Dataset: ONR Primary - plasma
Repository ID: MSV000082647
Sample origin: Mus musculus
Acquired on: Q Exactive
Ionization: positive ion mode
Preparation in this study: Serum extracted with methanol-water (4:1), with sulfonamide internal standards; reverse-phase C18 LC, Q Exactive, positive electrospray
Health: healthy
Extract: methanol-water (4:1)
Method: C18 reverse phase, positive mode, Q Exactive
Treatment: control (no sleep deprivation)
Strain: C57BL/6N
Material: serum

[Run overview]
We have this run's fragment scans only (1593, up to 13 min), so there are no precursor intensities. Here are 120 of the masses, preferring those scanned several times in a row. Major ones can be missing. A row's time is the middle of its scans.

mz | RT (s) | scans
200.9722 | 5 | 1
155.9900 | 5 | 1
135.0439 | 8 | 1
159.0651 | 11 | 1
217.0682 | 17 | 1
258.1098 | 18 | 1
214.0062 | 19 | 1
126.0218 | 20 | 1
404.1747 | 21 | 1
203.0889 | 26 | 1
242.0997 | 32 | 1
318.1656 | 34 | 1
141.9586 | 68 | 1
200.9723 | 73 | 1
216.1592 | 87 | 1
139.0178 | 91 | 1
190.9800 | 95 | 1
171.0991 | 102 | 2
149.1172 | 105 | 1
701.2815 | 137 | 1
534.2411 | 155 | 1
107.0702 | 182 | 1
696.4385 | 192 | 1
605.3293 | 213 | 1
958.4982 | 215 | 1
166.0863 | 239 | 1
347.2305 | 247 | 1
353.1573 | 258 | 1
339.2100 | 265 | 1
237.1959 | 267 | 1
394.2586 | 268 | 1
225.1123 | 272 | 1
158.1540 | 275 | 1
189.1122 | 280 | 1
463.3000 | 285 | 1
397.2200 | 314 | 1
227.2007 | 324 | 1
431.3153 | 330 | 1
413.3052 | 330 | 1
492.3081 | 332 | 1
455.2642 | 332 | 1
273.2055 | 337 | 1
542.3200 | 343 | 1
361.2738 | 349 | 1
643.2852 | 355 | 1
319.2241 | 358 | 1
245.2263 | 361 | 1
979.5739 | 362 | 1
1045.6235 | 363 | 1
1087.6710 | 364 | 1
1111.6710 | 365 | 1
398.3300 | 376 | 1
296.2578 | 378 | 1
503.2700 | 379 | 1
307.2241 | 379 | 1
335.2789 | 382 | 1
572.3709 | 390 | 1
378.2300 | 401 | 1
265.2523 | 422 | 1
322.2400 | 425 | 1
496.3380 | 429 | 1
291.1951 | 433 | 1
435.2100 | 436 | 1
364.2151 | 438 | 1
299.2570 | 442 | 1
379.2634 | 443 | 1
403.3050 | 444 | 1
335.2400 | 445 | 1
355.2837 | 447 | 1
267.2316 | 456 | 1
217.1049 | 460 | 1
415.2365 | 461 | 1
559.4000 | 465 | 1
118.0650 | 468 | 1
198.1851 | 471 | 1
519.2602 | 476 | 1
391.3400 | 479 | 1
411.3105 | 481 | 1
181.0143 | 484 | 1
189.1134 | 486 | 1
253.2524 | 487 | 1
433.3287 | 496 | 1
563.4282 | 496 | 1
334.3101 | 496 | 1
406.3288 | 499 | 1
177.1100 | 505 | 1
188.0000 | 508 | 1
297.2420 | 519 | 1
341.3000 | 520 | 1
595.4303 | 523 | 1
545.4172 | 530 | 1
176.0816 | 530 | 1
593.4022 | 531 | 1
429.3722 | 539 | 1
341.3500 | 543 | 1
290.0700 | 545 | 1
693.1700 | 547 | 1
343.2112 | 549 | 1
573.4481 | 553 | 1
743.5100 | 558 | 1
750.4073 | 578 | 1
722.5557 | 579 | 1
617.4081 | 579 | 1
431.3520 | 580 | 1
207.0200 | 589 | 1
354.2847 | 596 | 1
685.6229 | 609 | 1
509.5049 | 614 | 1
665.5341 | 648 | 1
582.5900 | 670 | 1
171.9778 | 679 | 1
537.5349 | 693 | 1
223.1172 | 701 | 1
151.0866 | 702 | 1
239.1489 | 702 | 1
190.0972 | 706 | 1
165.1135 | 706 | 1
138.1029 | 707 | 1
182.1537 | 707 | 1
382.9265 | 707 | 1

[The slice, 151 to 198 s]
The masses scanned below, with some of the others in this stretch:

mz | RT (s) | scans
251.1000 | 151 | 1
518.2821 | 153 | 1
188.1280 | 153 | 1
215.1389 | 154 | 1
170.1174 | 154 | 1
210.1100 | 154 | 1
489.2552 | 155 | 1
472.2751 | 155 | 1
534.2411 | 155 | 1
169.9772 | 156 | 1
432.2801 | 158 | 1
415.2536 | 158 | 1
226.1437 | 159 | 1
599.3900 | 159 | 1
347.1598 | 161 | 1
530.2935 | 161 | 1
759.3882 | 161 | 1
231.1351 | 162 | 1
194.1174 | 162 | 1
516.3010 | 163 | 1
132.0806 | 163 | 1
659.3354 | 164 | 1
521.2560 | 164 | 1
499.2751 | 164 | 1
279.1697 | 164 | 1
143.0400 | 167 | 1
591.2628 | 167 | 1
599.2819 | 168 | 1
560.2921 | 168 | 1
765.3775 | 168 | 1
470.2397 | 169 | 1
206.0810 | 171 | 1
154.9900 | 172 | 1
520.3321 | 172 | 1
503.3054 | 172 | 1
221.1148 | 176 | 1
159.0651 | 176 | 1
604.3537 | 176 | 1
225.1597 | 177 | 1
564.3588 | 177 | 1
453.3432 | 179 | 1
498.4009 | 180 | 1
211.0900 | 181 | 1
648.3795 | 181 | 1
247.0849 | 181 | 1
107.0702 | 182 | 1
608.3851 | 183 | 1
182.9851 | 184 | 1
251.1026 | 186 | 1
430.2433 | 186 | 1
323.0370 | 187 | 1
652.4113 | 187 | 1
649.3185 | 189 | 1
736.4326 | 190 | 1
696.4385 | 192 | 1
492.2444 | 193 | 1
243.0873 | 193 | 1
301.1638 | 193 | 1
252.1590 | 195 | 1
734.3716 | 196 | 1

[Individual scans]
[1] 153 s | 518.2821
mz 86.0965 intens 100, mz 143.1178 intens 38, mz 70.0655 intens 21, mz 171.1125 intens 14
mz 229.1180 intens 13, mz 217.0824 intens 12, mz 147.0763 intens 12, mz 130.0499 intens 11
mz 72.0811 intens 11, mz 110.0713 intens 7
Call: By mass alone: 147.0763 C5H11N2O3+, 143.1178 C7H15N2O+, 130.0499 C5H8NO3+, 110.0713 C5H8N3+, 86.0965 C5H12N+, 72.0811 C4H10N+, 70.0655 C4H8N+. Possible markers: 86.0965 (leucine or isoleucine immonium), 70.0655 (proline immonium). Formula candidates: C22H40N5O9+, score 0.16.

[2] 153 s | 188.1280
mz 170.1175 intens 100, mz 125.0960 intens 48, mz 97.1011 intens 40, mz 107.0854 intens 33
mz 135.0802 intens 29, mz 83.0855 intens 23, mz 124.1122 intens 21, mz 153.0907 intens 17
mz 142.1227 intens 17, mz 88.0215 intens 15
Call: Tentatively 9-amino-9-oxononanoic acid, NC(=O)CCCCCCCC(=O)O (C9H17NO3, [M+H]+).
Chance of each structure for C9H17NO3 [M+H]+:
  9-amino-9-oxononanoic acid, NC(=O)CCCCCCCC(=O)O 0.52
  8-amino-7-oxononanoic acid, CC(N)C(=O)CCCCCC(=O)O 0.07
  8-amino-2-methyl-8-oxooctanoic acid, CC(CCCCCC(N)=O)C(=O)O 0.05
  other 0.36
Assigned peaks:
  83.0855: C6H11+
  97.1011: C7H13+ loss of C2H5NO3
  107.0854: C8H11+
  124.1122: C8H14N+ loss of CH2O2 + H2O
  125.0960: C8H13O+ loss of CH5NO2
  135.0802: C9H11O+ loss of 2 H2O + NH3
  142.1227: C8H16NO+ loss of CH2O2
  153.0907: C9H13O2+ loss of H2O + NH3
  170.1175: C9H16NO2+ loss of H2O

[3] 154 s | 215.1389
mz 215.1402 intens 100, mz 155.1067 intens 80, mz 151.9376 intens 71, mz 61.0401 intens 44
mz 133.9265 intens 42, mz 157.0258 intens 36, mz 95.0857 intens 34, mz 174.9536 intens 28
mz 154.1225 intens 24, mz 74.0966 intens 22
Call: Tentatively Dethiobiotin, CC1NC(=O)NC1CCCCCC(=O)O (C10H18N2O3, [M+H]+). A better scan would help confirm this.
Chance of each structure for C10H18N2O3 [M+H]+:
  Dethiobiotin, CC1NC(=O)NC1CCCCCC(=O)O 0.55
  other 0.45
Assigned peaks:
  74.0966: C4H12N+
  95.0857: C7H11+
  154.1225: C9H16NO+ loss of CH3NO2
  155.1067: C9H15O2+ loss of CH4N2O
  215.1402: C10H19N2O3+ precursor

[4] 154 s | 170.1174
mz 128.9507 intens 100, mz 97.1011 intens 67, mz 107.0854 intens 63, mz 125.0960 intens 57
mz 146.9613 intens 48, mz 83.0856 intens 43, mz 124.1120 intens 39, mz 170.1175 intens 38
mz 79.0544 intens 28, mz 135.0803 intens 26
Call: Appears at about the same time as scan 2, and the two masses fit one molecule, C9H17NO3, as [M+H]+ there and [M+H-H2O]+ here. So this ion is probably C9H16NO2+.
Assigned peaks:
  79.0544: C6H7+ loss of C3H9NO2
  83.0856: C6H11+ loss of C3H5NO2
  97.1011: C7H13+ loss of C2H3NO2
  107.0854: C8H11+ loss of CH5NO2
  124.1120: C8H14N+ loss of CH2O2
  125.0960: C8H13O+ loss of CH3NO
  135.0803: C9H11O+ loss of H2O + NH3
  170.1175: C9H16NO2+ precursor

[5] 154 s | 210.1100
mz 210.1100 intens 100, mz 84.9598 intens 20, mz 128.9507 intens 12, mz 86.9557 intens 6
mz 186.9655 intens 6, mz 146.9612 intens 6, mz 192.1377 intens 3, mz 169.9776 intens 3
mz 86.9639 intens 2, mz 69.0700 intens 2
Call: Appears at about the same time as scan 2, and the two masses fit one molecule, C9H17NO3, as [M+H]+ there and [M+Na]+ here. That would make the ion C9H17NNaO3+.

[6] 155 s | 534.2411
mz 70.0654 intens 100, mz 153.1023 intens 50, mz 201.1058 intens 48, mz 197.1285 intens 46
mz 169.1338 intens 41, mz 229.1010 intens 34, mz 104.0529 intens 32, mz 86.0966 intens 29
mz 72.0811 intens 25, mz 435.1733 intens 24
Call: Tentative composition C22H40N5O6S2+.
Assigned peaks:
  70.0654: C4H8N+
  72.0811: C4H10N+
  86.0966: C5H12N+
  104.0529: C4H10NS+
  153.1023: C8H13N2O+
  169.1338: C9H17N2O+
  197.1285: C10H17N2O2+
  201.1058: C9H17N2OS+
  435.1733: C17H31N4O5S2+ loss of C5H9NO

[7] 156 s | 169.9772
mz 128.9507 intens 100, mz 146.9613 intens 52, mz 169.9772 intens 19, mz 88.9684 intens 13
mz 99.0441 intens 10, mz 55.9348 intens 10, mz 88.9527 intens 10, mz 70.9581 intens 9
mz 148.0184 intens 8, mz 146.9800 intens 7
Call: Reads as inorganic or metal-containing ion.

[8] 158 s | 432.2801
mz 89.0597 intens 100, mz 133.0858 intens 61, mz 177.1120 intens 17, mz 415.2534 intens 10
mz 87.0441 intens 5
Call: [M+NH4]+ of C18H38O10, probably Nonaethylene glycol, OCCOCCOCCOCCOCCOCCOCCOCCOCCO.
Chance of each structure for C18H38O10 [M+NH4]+:
  Nonaethylene glycol, OCCOCCOCCOCCOCCOCCOCCOCCOCCO 0.88
  other 0.12
Assigned peaks:
  87.0441: C4H7O2+
  89.0597: C4H9O2+
  133.0858: C6H13O3+
  177.1120: C8H17O4+
  415.2534: C18H39O10+ loss of NH3

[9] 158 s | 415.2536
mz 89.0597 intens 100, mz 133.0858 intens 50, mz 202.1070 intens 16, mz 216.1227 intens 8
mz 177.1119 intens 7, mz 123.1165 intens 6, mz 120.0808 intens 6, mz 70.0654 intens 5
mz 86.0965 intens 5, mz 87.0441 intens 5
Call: Comes out with scan 8, and together they fit one molecule, C18H38O10, as [M+NH4]+ there and [M+H]+ here. [M+H]+ of C18H38O10, probably Nonaethylene glycol, OCCOCCOCCOCCOCCOCCOCCOCCOCCO.
Chance of each structure for C18H38O10 [M+H]+:
  Nonaethylene glycol, OCCOCCOCCOCCOCCOCCOCCOCCOCCO 0.73
  other 0.27
Assigned peaks:
  87.0441: C4H7O2+
  89.0597: C4H9O2+
  123.1165: C9H15+
  133.0858: C6H13O3+
  177.1119: C8H17O4+

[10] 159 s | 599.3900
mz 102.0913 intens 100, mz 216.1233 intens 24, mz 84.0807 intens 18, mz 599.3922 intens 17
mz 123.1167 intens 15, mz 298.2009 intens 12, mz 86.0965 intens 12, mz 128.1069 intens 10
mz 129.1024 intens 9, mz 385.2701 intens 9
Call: By mass alone: 129.1024 C6H13N2O+, 128.1069 C7H14NO+, 123.1167 C9H15+, 102.0913 C5H12NO+, 86.0965 C5H12N+, 84.0807 C5H10N+. Possible markers: 84.0807 (lysine or pipecolate immonium). Formula candidates: C31H55N2O9+, score 0.45.

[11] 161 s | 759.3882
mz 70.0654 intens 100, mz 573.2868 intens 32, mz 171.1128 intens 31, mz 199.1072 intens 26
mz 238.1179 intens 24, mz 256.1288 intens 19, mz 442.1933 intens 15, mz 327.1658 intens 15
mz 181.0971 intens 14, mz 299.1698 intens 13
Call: By mass alone: 171.1128 C8H15N2O2+, 70.0654 C4H8N+. Possible markers: 70.0654 (proline immonium).

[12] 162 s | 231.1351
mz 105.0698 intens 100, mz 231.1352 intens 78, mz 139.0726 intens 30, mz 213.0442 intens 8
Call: Tentatively 2-N-[(2-methylphenyl)methyl]-1,3,5-triazine-2,4,6-triamine, Cc1ccccc1CNc1nc(N)nc(N)n1 (C11H14N6, [M+H]+).
Chance of each structure for C11H14N6 [M+H]+:
  2-N-[(2-methylphenyl)methyl]-1,3,5-triazine-2,4,6-triamine, Cc1ccccc1CNc1nc(N)nc(N)n1 0.51
  2-N-[(4-methylphenyl)methyl]-1,3,5-triazine-2,4,6-triamine, Cc1ccc(CNc2nc(N)nc(N)n2)cc1 0.04
  other 0.45

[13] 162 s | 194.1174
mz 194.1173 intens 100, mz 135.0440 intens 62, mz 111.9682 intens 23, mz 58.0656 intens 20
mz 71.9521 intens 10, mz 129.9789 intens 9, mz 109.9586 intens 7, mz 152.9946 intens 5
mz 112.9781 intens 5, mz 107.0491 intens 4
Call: Ion C11H16NO2+, likely [M]+ of C11H16NO2; structure open.
Chance of each structure for C11H16NO2 [M]+:
  (4-carboxyphenyl)methyl-trimethylazanium, C[N+](C)(C)Cc1ccc(C(=O)O)cc1 0.48
  (3-carboxyphenyl)methyl-trimethylazanium, C[N+](C)(C)Cc1cccc(C(=O)O)c1 0.03
  other 0.49
Assigned peaks:
  58.0656: C3H8N+
  107.0491: C7H7O+ loss of C4H9NO
  135.0440: C8H7O2+ loss of C3H9N
  194.1173: C11H16NO2+ precursor

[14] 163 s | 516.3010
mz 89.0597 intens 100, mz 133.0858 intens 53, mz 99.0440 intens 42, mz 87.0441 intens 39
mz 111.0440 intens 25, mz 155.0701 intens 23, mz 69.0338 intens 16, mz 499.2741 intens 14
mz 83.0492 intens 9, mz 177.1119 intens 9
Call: Tentative composition C22H46NO12+.
Chance of each structure for C22H42O12 [M+NH4]+:
  OCCOCCOCCOCCOC1COC2C(OCCOCCOCCOCCO)COC12 0.28
  O=C(CCCCC(=O)OCCOCCOCCOCCO)OCCOCCOCCOCCO 0.06
  OCCOCCOCCOCCOCCOC1COC2C(OCCOCCOCCO)COC12 (in silico) 0.03
  other 0.63
Assigned peaks:
  69.0338: C4H5O+
  83.0492: C5H7O+
  87.0441: C4H7O2+
  89.0597: C4H9O2+
  99.0440: C5H7O2+
  111.0440: C6H7O2+
  133.0858: C6H13O3+
  155.0701: C8H11O3+
  177.1119: C8H17O4+
  499.2741: C22H43O12+ loss of NH3

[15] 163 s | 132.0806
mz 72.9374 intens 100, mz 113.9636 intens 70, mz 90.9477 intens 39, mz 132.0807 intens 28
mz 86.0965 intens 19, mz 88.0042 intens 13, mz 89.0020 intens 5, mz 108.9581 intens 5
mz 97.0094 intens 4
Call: Tentative composition C9H10N+. Much of the strong signal is not assigned to this ion.

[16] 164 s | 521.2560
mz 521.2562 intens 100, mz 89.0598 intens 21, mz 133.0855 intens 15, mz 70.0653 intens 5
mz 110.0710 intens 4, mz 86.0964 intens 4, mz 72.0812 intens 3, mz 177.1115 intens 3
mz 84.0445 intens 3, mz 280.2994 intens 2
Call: By mass alone: 110.0710 C5H8N3+, 89.0598 C4H9O2+, 86.0964 C5H12N+, 84.0445 C4H6NO+, 72.0812 C4H10N+, 70.0653 C4H8N+. Possible markers: 110.0710 (histidine immonium), 89.0598 (polyethylene glycol unit), 86.0964 (leucine or isoleucine immonium).

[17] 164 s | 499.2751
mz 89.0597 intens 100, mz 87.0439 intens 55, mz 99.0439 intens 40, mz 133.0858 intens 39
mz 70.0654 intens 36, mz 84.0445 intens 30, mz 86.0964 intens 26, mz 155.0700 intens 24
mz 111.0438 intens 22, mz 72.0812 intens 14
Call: By mass alone: 155.0700 C8H11O3+, 133.0858 C6H13O3+, 111.0438 C6H7O2+, 99.0439 C5H7O2+, 89.0597 C4H9O2+, 87.0439 C4H7O2+, 86.0964 C5H12N+, 84.0445 C4H6NO+, 72.0812 C4H10N+, 70.0654 C4H8N+. Possible markers: 133.0858 (polyethylene glycol unit), 89.0597 (polyethylene glycol unit), 86.0964 (leucine or isoleucine immonium). Formula candidates: C23H39N4O8+, score 0.17.

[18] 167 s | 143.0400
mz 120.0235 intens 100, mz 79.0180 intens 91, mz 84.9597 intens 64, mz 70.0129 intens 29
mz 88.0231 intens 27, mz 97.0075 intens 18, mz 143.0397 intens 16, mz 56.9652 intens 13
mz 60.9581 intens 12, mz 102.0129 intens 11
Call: Not annotated.

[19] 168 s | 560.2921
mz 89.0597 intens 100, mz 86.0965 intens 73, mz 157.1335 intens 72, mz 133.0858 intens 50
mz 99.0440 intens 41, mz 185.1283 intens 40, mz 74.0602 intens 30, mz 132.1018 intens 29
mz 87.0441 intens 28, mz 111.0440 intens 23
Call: Ion C24H42N5O10+, likely [M+H]+ of C24H41N5O10; structure open. A better scan would help confirm this.
Assigned peaks:
  74.0602: C3H8NO+
  86.0965: C5H12N+
  87.0441: C4H7O2+
  89.0597: C4H9O2+
  99.0440: C5H7O2+
  111.0440: C6H7O2+
  132.1018: C6H14NO2+
  133.0858: C6H13O3+
  157.1335: C8H17N2O+
  185.1283: C9H17N2O2+

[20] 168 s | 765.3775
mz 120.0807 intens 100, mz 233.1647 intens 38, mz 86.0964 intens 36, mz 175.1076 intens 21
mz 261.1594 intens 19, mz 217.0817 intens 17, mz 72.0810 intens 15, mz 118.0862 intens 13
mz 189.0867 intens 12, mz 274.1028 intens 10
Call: Ion C34H53N8O12+, likely [M+H]+ of C34H52N8O12; structure open.
Assigned peaks:
  72.0810: C4H10N+
  86.0964: C5H12N+
  118.0862: C5H12NO2+
  120.0807: C8H10N+
  175.1076: C7H15N2O3+
  189.0867: C7H13N2O4+
  217.0817: C8H13N2O5+
  233.1647: C14H21N2O+
  261.1594: C15H21N2O2+
  274.1028: C10H16N3O6+

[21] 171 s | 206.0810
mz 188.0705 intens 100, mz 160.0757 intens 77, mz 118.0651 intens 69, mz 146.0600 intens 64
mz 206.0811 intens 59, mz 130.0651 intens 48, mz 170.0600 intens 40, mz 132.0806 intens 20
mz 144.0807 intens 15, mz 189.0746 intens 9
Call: [M+H]+, C11H11NO3, O=C(O)C(O)Cc1c[nH]c2ccccc12, Indolelactic acid [level 2].
Assigned peaks:
  118.0651: C8H8N+ loss of C3H4O3
  130.0651: C9H8N+ indolylmethyl (quinolinium)
  132.0806: C9H10N+ loss of C2H2O3
  144.0807: C10H10N+ loss of CH2O3
  146.0600: C9H8NO+ loss of C2H4O2
  160.0757: C10H10NO+ loss of CH2O2
  170.0600: C11H8NO+ loss of 2 H2O
  188.0705: C11H10NO2+ loss of H2O
  206.0811: C11H12NO3+ precursor

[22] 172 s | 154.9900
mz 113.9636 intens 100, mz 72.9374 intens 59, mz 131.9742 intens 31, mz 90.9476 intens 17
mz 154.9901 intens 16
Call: Reads as inorganic or metal-containing ion.

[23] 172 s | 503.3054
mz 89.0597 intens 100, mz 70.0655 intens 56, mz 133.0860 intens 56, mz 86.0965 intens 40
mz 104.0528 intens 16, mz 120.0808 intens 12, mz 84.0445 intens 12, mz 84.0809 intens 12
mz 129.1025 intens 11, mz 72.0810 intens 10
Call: By mass alone: 133.0860 C6H13O3+, 129.1025 C6H13N2O+, 120.0808 C8H10N+, 89.0597 C4H9O2+, 86.0965 C5H12N+, 84.0809 C5H10N+, 84.0445 C4H6NO+, 72.0810 C4H10N+, 70.0655 C4H8N+. Possible markers: 133.0860 (polyethylene glycol unit), 89.0597 (polyethylene glycol unit), 86.0965 (leucine or isoleucine immonium).

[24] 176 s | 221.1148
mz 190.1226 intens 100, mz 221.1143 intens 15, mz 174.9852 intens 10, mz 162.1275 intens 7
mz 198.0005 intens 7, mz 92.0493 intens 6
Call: Not annotated.

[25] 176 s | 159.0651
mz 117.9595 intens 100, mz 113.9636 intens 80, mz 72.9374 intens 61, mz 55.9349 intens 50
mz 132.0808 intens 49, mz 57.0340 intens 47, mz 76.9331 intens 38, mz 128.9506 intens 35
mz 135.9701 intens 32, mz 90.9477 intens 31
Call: Tentative composition C7H11O4+. The call may need more than this one scan. Much of the strong signal is not assigned to this ion.

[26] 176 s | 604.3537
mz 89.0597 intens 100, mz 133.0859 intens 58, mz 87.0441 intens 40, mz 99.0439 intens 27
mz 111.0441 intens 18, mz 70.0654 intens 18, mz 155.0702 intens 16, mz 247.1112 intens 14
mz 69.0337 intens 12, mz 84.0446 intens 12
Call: Ion C26H54NO14+, likely [M+NH4]+ of C26H50O14; structure open.
Chance of each structure for C26H50O14 [M+NH4]+:
  OCCOCCOCCOCCOCCOC1COC2C(OCCOCCOCCOCCOCCO)COC12 (in silico) 0.11
  OCCOCCOCCOCCOCCOCCOC1COC2C(OCCOCCOCCOCCO)COC12 (in silico) 0.04
  other 0.85
Assigned peaks:
  69.0337: C4H5O+
  87.0441: C4H7O2+
  89.0597: C4H9O2+
  99.0439: C5H7O2+
  111.0441: C6H7O2+
  133.0859: C6H13O3+
  155.0702: C8H11O3+
  247.1112: C18H15O+

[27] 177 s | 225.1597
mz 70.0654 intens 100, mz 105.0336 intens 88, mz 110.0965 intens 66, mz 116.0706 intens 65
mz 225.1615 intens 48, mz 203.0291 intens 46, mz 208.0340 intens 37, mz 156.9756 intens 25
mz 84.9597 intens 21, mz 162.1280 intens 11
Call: Ion C12H21N2O2+, likely [M+H]+ of C12H20N2O2; structure open.
Assigned peaks:
  70.0654: C4H8N+
  105.0336: C7H5O+
  110.0965: C7H12N+
  116.0706: C5H10NO2+
  162.1280: C11H16N+ loss of CH5NO2
  225.1615: C12H21N2O2+ precursor

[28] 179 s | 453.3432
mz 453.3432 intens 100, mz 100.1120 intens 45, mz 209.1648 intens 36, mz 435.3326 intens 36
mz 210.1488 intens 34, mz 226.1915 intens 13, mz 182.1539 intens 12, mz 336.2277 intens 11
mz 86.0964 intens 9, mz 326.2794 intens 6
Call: Ion formula C24H45N4O4+; adduct and structure open. Likely class: Lactams.
Assigned peaks:
  86.0964: C5H12N+
  100.1120: C6H14N+
  182.1539: C11H20NO+
  209.1648: C12H21N2O+
  210.1488: C12H20NO2+
  226.1915: C12H24N3O+
  326.2794: C18H36N3O2+
  336.2277: C18H30N3O3+
  435.3326: C24H43N4O3+ loss of H2O
  453.3432: C24H45N4O4+ precursor

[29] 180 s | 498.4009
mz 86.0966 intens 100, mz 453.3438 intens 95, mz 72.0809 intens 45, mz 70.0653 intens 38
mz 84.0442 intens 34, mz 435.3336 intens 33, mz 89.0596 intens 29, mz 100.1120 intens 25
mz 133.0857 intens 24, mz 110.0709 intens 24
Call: Mass differences fit C2H7N to 453.3438. By mass alone: 133.0857 C6H13O3+, 110.0709 C5H8N3+, 100.1120 C6H14N+, 89.0596 C4H9O2+, 86.0966 C5H12N+, 84.0442 C4H6NO+, 72.0809 C4H10N+, 70.0653 C4H8N+. Possible markers: 133.0857 (polyethylene glycol unit), 110.0709 (histidine immonium), 89.0596 (polyethylene glycol unit).

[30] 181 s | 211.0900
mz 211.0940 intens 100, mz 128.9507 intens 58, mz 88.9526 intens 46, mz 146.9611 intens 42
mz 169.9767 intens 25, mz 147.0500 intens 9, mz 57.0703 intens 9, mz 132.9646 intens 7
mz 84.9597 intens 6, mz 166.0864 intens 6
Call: By mass alone: 57.0703 C4H9+.

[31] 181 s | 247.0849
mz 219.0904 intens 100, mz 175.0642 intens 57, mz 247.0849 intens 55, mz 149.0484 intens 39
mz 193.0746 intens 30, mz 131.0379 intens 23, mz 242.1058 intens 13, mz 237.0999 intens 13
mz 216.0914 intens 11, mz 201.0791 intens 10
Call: Probably not a sample metabolite as such: calcium adduct ion, CaC9H19O5+.

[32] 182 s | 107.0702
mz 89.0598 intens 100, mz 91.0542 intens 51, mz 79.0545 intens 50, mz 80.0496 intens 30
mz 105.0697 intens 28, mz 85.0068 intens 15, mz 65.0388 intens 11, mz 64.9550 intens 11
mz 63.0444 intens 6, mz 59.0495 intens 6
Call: [M+H]+ of C4H10O3, probably Diethylene glycol, OCCOCCO.

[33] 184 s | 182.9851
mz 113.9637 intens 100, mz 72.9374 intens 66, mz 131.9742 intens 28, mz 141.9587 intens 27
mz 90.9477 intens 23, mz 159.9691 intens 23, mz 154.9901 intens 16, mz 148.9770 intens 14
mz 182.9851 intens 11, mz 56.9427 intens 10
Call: Reads as inorganic or metal-containing ion.

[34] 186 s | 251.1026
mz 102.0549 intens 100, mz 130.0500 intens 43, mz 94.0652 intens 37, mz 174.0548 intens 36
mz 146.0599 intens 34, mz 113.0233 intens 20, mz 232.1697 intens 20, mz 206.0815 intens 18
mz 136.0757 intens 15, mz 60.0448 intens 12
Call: Tentatively methyl 4-(2-aminophenyl)-2-formamido-4-oxobutanoate, COC(=O)C(CC(=O)c1ccccc1N)NC=O or a related isomer (C12H14N2O4, [M+H]+).
Chance of each structure for C12H14N2O4 [M+H]+:
  methyl 4-(2-aminophenyl)-2-formamido-4-oxobutanoate, COC(=O)C(CC(=O)c1ccccc1N)NC=O 0.34
  other 0.66
Assigned peaks:
  60.0448: C2H6NO+
  94.0652: C6H8N+
  102.0549: C4H8NO2+
  113.0233: C5H5O3+
  130.0500: C5H8NO3+
  136.0757: C8H10NO+
  146.0599: C9H8NO+
  174.0548: C10H8NO2+ loss of C2H7NO2
  206.0815: C11H12NO3+ loss of CH3NO

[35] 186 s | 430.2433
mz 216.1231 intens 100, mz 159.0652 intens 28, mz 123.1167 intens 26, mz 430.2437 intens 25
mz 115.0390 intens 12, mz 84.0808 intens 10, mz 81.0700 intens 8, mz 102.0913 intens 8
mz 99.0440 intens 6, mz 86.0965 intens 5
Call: [M+H]+ of C21H35NO8, probably COC(=O)CCC(=O)OCCN1C(C)(C)CC(OC(=O)CCC(=O)OC)CC1(C)C.
Chance of each structure for C21H35NO8 [M+H]+:
  COC(=O)CCC(=O)OCCN1C(C)(C)CC(OC(=O)CCC(=O)OC)CC1(C)C 0.78
  other 0.22
Assigned peaks:
  81.0700: C6H9+
  84.0808: C5H10N+ tetrahydropyridinium (piperidine type)
  86.0965: C5H12N+
  99.0440: C5H7O2+
  102.0913: C5H12NO+
  115.0390: C5H7O3+
  123.1167: C9H15+
  159.0652: C7H11O4+
  216.1231: C10H18NO4+
  430.2437: C21H36NO8+ precursor

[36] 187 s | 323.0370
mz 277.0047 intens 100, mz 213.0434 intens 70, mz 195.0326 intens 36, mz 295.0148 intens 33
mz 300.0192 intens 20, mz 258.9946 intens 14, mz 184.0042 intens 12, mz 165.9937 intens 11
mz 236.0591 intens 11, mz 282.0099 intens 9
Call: Probably not a sample metabolite as such: calcium adduct ion, CaC12H15N2O4S+.

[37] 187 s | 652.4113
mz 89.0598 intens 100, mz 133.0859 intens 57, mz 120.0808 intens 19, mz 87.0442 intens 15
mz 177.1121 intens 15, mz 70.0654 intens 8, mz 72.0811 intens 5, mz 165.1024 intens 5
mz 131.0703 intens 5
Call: [M+NH4]+ of C28H58O15, probably HO-PEG14-OH, OCCOCCOCCOCCOCCOCCOCCOCCOCCOCCOCCOCCOCCOCCO.
Chance of each structure for C28H58O15 [M+NH4]+:
  HO-PEG14-OH, OCCOCCOCCOCCOCCOCCOCCOCCOCCOCCOCCOCCOCCOCCO 0.83
  other 0.17
Assigned peaks:
  87.0442: C4H7O2+
  89.0598: C4H9O2+
  131.0703: C6H11O3+
  133.0859: C6H13O3+
  177.1121: C8H17O4+

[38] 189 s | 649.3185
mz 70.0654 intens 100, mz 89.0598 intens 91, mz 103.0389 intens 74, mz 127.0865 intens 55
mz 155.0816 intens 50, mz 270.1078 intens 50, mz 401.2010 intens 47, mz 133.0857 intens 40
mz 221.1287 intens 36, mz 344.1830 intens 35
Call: By mass alone: 155.0816 C7H11N2O2+, 133.0857 C6H13O3+, 127.0865 C6H11N2O+, 103.0389 C4H7O3+, 89.0598 C4H9O2+, 70.0654 C4H8N+. Possible markers: 133.0857 (polyethylene glycol unit), 89.0598 (polyethylene glycol unit), 70.0654 (proline immonium). Formula candidates: C29H49N2O14+, score 0.15.

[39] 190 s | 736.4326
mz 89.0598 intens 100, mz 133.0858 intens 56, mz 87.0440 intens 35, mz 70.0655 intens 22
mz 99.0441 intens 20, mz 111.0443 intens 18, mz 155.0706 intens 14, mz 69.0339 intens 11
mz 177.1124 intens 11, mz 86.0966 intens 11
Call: Tentative composition C32H66NO17+.
Assigned peaks:
  69.0339: C4H5O+
  87.0440: C4H7O2+
  89.0598: C4H9O2+
  99.0441: C5H7O2+
  111.0443: C6H7O2+
  133.0858: C6H13O3+
  155.0706: C8H11O3+
  177.1124: C8H17O4+

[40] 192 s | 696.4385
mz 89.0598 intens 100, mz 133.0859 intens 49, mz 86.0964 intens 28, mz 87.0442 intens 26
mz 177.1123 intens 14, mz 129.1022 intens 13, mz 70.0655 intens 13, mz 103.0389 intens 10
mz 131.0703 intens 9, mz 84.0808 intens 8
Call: Tentative composition C30H66NO16+.
Assigned peaks:
  87.0442: C4H7O2+
  89.0598: C4H9O2+
  103.0389: C4H7O3+
  131.0703: C6H11O3+
  133.0859: C6H13O3+
  177.1123: C8H17O4+

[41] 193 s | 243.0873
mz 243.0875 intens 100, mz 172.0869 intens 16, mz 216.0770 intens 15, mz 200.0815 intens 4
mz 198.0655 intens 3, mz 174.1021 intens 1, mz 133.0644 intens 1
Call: C12H10N4O2, seen as [M+H]+; assigned to lumichrome, Cc1cc2nc3[nH]c(=O)[nH]c(=O)c3nc2cc1C. Likely class: Pteridines and derivatives.
Chance of each structure for C12H10N4O2 [M+H]+:
  lumichrome, Cc1cc2nc3[nH]c(=O)[nH]c(=O)c3nc2cc1C 0.95
  other 0.05
Assigned peaks:
  133.0644: C9H9O+
  172.0869: C10H10N3+ loss of C2HNO2
  198.0655: C11H8N3O+ loss of CH3NO
  200.0815: C11H10N3O+ loss of HNCO
  216.0770: C11H10N3O2+ loss of HCN
  243.0875: C12H11N4O2+ precursor

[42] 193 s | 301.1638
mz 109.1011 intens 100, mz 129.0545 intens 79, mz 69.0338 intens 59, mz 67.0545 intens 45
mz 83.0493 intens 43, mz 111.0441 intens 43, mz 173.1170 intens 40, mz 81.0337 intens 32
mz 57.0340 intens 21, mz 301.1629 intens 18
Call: Ion formula C15H25O6+; adduct and structure open.
Assigned peaks:
  57.0340: C3H5O+
  67.0545: C5H7+
  69.0338: C4H5O+
  81.0337: C5H5O+
  83.0493: C5H7O+
  109.1011: C8H13+
  111.0441: C6H7O2+
  129.0545: C6H9O3+
  173.1170: C9H17O3+
  301.1629: C15H25O6+ precursor

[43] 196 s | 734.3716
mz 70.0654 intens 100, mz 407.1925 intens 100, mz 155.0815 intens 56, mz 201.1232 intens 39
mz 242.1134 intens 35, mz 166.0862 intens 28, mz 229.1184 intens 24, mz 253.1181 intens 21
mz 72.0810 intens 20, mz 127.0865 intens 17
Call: Ion C34H52N7O11+, likely [M+H]+ of C34H51N7O11; structure open.
Chance of each structure for C34H51N7O11 [M+H]+:
  CC(C)CC(NC(=O)C(N)CC(=O)O)C(=O)NC(C(=O)N1CCCC1C(=O)NCC(=O)NC(CO)C(=O)NC(Cc1ccccc1)C(=O)O)C(C)C (in silico) 0.07
  CCC(C)C(NC(=O)C(N)CC(=O)O)C(=O)NC(C(=O)N1CCCC1C(=O)NCC(=O)NC(CO)C(=O)NC(Cc1ccccc1)C(=O)O)C(C)C (in silico) 0.03
  other 0.90
Assigned peaks:
  70.0654: C4H8N+
  72.0810: C4H10N+
  127.0865: C6H11N2O+
  155.0815: C7H11N2O2+
  166.0862: C9H12NO2+
  201.1232: C9H17N2O3+
  229.1184: C10H17N2O4+
  242.1134: C10H16N3O4+
  253.1181: C12H17N2O4+

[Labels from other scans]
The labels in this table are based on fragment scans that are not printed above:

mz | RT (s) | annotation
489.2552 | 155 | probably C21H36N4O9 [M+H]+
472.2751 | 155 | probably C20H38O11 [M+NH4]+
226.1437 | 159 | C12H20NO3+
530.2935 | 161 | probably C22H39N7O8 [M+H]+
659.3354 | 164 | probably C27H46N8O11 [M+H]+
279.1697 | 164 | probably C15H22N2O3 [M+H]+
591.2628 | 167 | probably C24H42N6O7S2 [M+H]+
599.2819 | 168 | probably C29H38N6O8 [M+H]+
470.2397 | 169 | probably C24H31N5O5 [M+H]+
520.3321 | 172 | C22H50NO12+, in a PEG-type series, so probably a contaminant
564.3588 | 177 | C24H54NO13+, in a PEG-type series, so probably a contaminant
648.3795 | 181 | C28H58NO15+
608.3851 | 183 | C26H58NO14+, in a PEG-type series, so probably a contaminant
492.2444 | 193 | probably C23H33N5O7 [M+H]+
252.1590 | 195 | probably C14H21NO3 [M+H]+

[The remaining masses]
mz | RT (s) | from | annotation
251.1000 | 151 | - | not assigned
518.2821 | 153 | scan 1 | not assigned
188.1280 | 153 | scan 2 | tentatively 9-amino-9-oxononanoic acid, C9H17NO3 [M+H]+
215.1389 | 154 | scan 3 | tentatively Dethiobiotin, C10H18N2O3 [M+H]+
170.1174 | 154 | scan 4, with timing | probably [M+H-H2O]+ of the molecule that gives 188.1280 (tentatively 9-amino-9-oxononanoic acid)
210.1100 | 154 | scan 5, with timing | probably [M+Na]+ of the molecule that gives 188.1280 (tentatively 9-amino-9-oxononanoic acid)
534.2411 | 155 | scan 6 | tentatively C22H40N5O6S2+
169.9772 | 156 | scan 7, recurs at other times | probably an inorganic or metal-containing ion (perhaps background, or a peak's tail)
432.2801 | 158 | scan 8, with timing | probably [M+NH4]+ of the molecule that gives 415.2536 (likely Nonaethylene glycol), usually a lab contaminant
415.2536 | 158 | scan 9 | likely Nonaethylene glycol, C18H38O10 [M+H]+, usually a lab contaminant
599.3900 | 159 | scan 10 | not assigned
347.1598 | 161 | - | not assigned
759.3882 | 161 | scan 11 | not assigned
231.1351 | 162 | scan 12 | tentatively 2-N-[(2-methylphenyl)methyl]-1,3,5-triazine-2,4,6-triamine, C11H14N6 [M+H]+
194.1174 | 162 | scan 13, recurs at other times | probably C11H16NO2 [M]+ (perhaps background, or a peak's tail)
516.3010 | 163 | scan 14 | tentatively C22H46NO12+
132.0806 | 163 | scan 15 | tentatively C9H10N+ (the spectrum may be mixed)
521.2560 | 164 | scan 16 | not assigned
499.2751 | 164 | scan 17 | not assigned
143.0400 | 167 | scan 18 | not assigned
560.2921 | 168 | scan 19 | probably C24H41N5O10 [M+H]+
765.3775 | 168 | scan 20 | probably C34H52N8O12 [M+H]+
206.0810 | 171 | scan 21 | putatively Indolelactic acid, C11H11NO3 [M+H]+
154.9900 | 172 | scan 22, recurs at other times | probably an inorganic or metal-containing ion (perhaps background, or a peak's tail)
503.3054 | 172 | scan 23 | not assigned
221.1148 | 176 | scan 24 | not assigned
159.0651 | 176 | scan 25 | tentatively C7H11O4+ (the spectrum may be mixed)
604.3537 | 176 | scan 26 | probably C26H50O14 [M+NH4]+
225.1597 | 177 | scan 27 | probably C12H20N2O2 [M+H]+
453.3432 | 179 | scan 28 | C24H45N4O4+
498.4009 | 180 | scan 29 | not assigned
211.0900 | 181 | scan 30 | not assigned
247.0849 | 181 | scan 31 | probably a calcium adduct ion
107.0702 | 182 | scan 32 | likely Diethylene glycol, C4H10O3 [M+H]+, usually a lab contaminant
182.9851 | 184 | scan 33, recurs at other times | probably an inorganic or metal-containing ion (perhaps background, or a peak's tail)
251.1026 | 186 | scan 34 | tentatively methyl 4-(2-aminophenyl)-2-formamido-4-oxobutanoate or an isomer, C12H14N2O4 [M+H]+
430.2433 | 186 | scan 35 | likely COC(=O)CCC(=O)OCCN1C(C)(C)CC(OC(=O)CCC(=O)OC)CC1(C)C, C21H35NO8 [M+H]+, usually a lab contaminant
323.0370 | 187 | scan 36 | probably a calcium adduct ion
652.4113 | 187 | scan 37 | likely HO-PEG14-OH, C28H58O15 [M+NH4]+, usually a lab contaminant
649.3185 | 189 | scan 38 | not assigned
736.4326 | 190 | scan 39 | tentatively C32H66NO17+
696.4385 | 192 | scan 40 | tentatively C30H66NO16+, in a PEG-type series, so probably a contaminant
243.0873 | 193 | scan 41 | lumichrome, C12H10N4O2 [M+H]+
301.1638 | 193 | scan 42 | C15H25O6+
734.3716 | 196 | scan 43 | probably C34H51N7O11 [M+H]+

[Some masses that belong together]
- At 153 s, 3 masses probably come from one molecule, tentatively 9-amino-9-oxononanoic acid (C9H17NO3): 188.1280 [M+H]+, 210.1100 [M+Na]+ and 170.1174 [M+H-H2O]+.
- At 158 s, 2 masses probably come from one molecule, likely Nonaethylene glycol (C18H38O10), usually a lab contaminant: 415.2536 [M+H]+ and 432.2801 [M+NH4]+.